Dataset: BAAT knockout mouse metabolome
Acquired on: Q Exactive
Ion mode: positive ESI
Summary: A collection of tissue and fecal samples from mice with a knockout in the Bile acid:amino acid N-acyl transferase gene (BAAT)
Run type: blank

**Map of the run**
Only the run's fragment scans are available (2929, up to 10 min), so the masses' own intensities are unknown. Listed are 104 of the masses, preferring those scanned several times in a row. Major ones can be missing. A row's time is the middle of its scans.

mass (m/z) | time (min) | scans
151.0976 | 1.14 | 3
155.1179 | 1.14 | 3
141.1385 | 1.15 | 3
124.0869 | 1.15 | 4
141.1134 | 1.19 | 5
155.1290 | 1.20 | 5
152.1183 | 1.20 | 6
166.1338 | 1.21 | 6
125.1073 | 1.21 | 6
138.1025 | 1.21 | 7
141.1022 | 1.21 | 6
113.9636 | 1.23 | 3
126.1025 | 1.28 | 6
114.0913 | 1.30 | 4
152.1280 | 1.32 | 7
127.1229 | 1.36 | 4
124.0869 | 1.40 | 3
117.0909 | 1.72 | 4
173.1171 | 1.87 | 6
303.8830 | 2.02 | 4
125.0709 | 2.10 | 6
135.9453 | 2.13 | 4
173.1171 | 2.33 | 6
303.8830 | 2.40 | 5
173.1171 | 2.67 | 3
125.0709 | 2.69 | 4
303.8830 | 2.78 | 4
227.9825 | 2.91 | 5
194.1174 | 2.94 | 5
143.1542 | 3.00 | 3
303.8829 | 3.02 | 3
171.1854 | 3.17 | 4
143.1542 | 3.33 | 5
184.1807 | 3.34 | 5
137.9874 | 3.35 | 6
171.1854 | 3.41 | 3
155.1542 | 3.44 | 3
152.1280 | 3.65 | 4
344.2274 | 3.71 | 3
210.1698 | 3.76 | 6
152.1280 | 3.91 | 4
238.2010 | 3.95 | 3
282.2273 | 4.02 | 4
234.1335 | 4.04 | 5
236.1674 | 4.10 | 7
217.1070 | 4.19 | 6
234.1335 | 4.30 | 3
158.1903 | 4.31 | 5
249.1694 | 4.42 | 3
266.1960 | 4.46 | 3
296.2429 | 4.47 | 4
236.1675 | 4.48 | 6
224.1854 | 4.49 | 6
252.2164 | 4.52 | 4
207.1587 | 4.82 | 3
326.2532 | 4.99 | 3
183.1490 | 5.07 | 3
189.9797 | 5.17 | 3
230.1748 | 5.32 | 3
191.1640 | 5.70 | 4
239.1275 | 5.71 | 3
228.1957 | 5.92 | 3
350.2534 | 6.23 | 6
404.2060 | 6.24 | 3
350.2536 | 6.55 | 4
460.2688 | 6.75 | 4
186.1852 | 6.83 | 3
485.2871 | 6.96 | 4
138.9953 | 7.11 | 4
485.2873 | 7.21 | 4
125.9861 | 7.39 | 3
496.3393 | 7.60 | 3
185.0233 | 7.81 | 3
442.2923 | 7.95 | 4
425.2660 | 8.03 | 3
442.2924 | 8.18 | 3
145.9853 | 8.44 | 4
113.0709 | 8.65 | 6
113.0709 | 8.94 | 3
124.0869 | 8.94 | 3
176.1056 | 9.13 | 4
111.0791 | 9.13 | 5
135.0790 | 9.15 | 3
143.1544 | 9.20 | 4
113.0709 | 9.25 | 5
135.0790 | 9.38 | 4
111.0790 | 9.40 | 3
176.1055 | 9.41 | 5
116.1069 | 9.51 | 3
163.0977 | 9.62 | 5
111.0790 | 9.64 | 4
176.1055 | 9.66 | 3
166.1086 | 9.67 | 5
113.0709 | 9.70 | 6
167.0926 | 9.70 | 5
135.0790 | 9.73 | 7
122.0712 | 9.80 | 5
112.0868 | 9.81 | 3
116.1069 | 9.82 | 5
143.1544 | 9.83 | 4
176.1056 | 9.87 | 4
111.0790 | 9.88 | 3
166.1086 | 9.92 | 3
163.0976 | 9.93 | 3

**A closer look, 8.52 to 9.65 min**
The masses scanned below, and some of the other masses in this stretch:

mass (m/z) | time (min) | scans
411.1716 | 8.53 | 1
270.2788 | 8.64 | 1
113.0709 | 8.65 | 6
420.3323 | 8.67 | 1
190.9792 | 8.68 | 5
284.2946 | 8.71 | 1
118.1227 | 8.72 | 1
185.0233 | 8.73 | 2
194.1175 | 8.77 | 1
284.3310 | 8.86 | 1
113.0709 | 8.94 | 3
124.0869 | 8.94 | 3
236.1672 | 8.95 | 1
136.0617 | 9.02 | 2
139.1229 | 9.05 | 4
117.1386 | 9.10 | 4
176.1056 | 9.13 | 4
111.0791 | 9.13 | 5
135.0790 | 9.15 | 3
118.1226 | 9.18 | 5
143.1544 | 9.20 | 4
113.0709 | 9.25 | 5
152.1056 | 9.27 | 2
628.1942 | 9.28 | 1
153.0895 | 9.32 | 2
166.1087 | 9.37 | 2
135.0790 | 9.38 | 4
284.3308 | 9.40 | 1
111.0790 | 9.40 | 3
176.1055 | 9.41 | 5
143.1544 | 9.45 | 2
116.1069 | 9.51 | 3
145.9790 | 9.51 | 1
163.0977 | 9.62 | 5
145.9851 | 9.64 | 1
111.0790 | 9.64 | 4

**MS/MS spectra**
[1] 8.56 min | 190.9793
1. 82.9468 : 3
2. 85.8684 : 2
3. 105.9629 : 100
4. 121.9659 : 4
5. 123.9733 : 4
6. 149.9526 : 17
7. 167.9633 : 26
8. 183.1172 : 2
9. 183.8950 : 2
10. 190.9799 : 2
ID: Likely inorganic or metal-containing ion. Estimated probability 0.80.

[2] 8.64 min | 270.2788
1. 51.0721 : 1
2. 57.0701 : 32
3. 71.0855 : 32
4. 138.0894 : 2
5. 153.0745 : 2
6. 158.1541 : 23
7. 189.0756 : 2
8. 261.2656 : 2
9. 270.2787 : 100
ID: Likely formula C17H35NO ([M+H]+, ion C17H36NO+). Estimated probability 0.97.
Peaks: 57.0701 C4H9+ | 71.0855 C5H11+ (C12H25NO lost) | 158.1541 C9H20NO+ (C8H16 lost) | 270.2787 precursor
Chance of each structure for C17H35NO [M+H]+: N,N-bis(2-ethylhexyl)formamide, CCCCC(CC)CN(C=O)CC(CC)CCCC: 0.28 | N,N-dioctylformamide, CCCCCCCCN(C=O)CCCCCCCC: 0.06 | N-octylnonanamide, CCCCCCCCNC(=O)CCCCCCCC: 0.04 | not listed: 0.62

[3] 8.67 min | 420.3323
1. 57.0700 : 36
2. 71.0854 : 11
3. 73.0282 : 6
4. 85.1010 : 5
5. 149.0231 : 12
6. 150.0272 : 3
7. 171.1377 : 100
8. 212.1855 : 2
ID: [M+NH4]+ of C22H42O6, probably Triethylene glycol bis(2-ethylhexanoate), CCCCC(CC)C(=O)OCCOCCOCCOC(=O)C(CC)CCCC. Estimated probability 0.75.
Peaks: 57.0700 C4H9+ | 71.0854 C5H11+ | 73.0282 C3H5O2+ | 85.1010 C6H13+ | 171.1377 C10H19O2+
Chance of each structure for C22H42O6 [M+NH4]+: Triethylene glycol bis(2-ethylhexanoate), CCCCC(CC)C(=O)OCCOCCOCCOC(=O)C(CC)CCCC: 0.75 | not listed: 0.25

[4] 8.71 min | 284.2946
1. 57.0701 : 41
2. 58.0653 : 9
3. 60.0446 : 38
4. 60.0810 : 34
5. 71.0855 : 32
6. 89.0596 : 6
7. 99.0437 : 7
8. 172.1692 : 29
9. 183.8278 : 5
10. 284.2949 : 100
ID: Likely formula C18H37NO ([M+H]+, ion C18H38NO+). Estimated probability 0.94.
Peaks: 57.0701 C4H9+ | 58.0653 C3H8N+ | 60.0446 C2H6NO+ | 60.0810 C3H10N+ | 71.0855 C5H11+ | 172.1692 C10H22NO+ (C8H16 lost) | 284.2949 precursor

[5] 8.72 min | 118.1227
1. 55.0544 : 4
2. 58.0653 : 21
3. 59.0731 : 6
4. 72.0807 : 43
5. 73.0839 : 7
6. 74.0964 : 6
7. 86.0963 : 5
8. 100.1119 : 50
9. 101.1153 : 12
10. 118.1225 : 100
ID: Likely formula C6H15NO ([M+H]+, ion C6H16NO+). Estimated probability 0.98.
Peaks: 55.0544 C4H7+ | 58.0653 C3H8N+ (C3H8O lost) | 72.0807 C4H10N+ (C2H6O lost) | 74.0964 C4H12N+ (C2H4O lost) | 86.0963 C5H12N+ (CH4O lost) | 100.1119 C6H14N+ (H2O lost) | 118.1225 precursor
Chance of each structure for C6H15NO [M+H]+: N,N-Diethylethanolamine, CCN(CC)CCO: 0.37 | 3-(ethylamino)butan-2-ol, CCNC(C)C(C)O: 0.07 | not listed: 0.56

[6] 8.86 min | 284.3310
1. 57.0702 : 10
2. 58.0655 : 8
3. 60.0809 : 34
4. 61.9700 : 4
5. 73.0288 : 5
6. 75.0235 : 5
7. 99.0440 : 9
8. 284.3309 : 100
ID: Likely cetrimonium, CCCCCCCCCCCCCCCC[N+](C)(C)C or a close isomer (C19H42N, [M]+). Estimated probability 0.77. Likely class: Organonitrogen compounds.
Peaks: 57.0702 C4H9+ | 58.0655 C3H8N+ | 60.0809 C3H10N+ | 284.3309 precursor

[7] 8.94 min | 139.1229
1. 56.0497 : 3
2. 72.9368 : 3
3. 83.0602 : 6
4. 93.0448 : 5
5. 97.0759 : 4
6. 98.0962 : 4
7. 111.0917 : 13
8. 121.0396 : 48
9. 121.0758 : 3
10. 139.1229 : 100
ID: Ion formula C8H15N2+; adduct and structure open. A better scan would help confirm this.

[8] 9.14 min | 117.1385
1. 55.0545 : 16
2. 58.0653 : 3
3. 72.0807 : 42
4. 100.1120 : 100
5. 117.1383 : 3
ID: Likely formula C6H16N2 ([M+H]+, ion C6H17N2+). Estimated probability 0.99. Likely class: Organonitrogen compounds.
Peaks: 55.0545 C4H7+ | 72.0807 C4H10N+ (C2H7N lost) | 100.1120 C6H14N+ (NH3 lost) | 117.1383 precursor

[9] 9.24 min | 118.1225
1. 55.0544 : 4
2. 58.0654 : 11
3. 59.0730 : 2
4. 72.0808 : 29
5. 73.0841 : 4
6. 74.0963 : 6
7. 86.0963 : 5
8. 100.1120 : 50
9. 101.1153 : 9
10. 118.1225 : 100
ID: Likely formula C6H15NO ([M+H]+, ion C6H16NO+). Estimated probability 0.98.
Peaks: 55.0544 C4H7+ | 58.0654 C3H8N+ (C3H8O lost) | 72.0808 C4H10N+ (C2H6O lost) | 74.0963 C4H12N+ (C2H4O lost) | 86.0963 C5H12N+ (CH4O lost) | 100.1120 C6H14N+ (H2O lost) | 118.1225 precursor
Chance of each structure for C6H15NO [M+H]+: N,N-Diethylethanolamine, CCN(CC)CCO: 0.38 | 3-(ethylamino)butan-2-ol, CCNC(C)C(C)O: 0.07 | not listed: 0.55

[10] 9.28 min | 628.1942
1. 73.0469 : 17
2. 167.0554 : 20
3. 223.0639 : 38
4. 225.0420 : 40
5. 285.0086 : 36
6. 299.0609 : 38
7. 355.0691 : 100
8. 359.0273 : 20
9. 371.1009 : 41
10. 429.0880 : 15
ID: Likely siloxane background ion. Estimated probability 0.95.

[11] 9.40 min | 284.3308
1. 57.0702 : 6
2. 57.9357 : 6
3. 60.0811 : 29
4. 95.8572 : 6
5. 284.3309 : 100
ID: Ion formula C19H42N+; adduct and structure open. Estimated probability 1.00. Likely class: Organonitrogen compounds.
Peaks: 57.0702 C4H9+ | 60.0811 C3H10N+ | 284.3309 precursor

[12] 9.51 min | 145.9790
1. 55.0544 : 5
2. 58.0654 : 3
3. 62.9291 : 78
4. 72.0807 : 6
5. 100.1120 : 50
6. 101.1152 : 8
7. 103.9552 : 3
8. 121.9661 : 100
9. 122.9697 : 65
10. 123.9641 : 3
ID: Likely inorganic or metal-containing ion. Estimated probability 0.80.

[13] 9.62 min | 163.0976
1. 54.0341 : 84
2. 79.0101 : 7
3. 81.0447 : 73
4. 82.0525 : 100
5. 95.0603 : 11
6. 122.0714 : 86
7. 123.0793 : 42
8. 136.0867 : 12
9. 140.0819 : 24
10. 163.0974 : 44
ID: Ion formula C8H11N4+; adduct and structure open. Estimated probability 1.00.
Peaks: 54.0341 C3H4N+ (C5H7N3 lost) | 81.0447 C4H5N2+ (C4H6N2 lost) | 95.0603 C5H7N2+ (C3H4N2 lost) | 122.0714 C6H8N3+ (C2H3N lost) | 123.0793 C6H9N3+• | 136.0867 C7H10N3+ (HCN lost) | 163.0974 precursor

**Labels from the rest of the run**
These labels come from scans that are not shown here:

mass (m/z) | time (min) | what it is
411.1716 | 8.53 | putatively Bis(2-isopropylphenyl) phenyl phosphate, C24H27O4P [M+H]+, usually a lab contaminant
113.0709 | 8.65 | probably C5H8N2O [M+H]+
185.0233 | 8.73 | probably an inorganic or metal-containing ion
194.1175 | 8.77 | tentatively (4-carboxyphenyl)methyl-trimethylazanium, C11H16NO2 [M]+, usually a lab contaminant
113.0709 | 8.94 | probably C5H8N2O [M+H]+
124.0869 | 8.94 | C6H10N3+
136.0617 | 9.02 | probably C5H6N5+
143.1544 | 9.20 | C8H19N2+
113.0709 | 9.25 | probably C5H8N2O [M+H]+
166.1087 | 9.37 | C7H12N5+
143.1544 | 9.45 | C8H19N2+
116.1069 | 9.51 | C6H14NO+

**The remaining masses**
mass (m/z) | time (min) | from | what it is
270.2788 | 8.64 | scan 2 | probably C17H35NO [M+H]+
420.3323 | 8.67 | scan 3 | likely Triethylene glycol bis(2-ethylhexanoate), C22H42O6 [M+NH4]+, usually a lab contaminant
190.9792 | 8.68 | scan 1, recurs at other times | probably an inorganic or metal-containing ion (perhaps background, or a peak's tail)
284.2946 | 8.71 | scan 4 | probably C18H37NO [M+H]+
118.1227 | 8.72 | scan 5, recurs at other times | probably C6H15NO [M+H]+ (perhaps background, or a peak's tail)
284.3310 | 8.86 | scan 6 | likely cetrimonium or an isomer, C19H42N [M]+, usually a lab contaminant
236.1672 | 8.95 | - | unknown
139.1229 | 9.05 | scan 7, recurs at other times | probably C8H15N2+ (perhaps background, or a peak's tail)
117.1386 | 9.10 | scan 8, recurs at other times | probably C6H16N2 [M+H]+ (perhaps background, or a peak's tail)
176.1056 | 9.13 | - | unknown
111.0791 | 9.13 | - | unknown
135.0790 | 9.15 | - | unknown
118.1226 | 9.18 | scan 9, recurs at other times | probably C6H15NO [M+H]+ (perhaps background, or a peak's tail)
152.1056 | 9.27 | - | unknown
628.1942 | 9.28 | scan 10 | probably a siloxane background ion
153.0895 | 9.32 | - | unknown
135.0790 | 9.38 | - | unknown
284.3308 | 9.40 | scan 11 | C19H42N+
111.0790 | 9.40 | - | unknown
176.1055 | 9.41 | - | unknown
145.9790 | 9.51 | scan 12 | probably an inorganic or metal-containing ion
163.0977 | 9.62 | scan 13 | C8H11N4+
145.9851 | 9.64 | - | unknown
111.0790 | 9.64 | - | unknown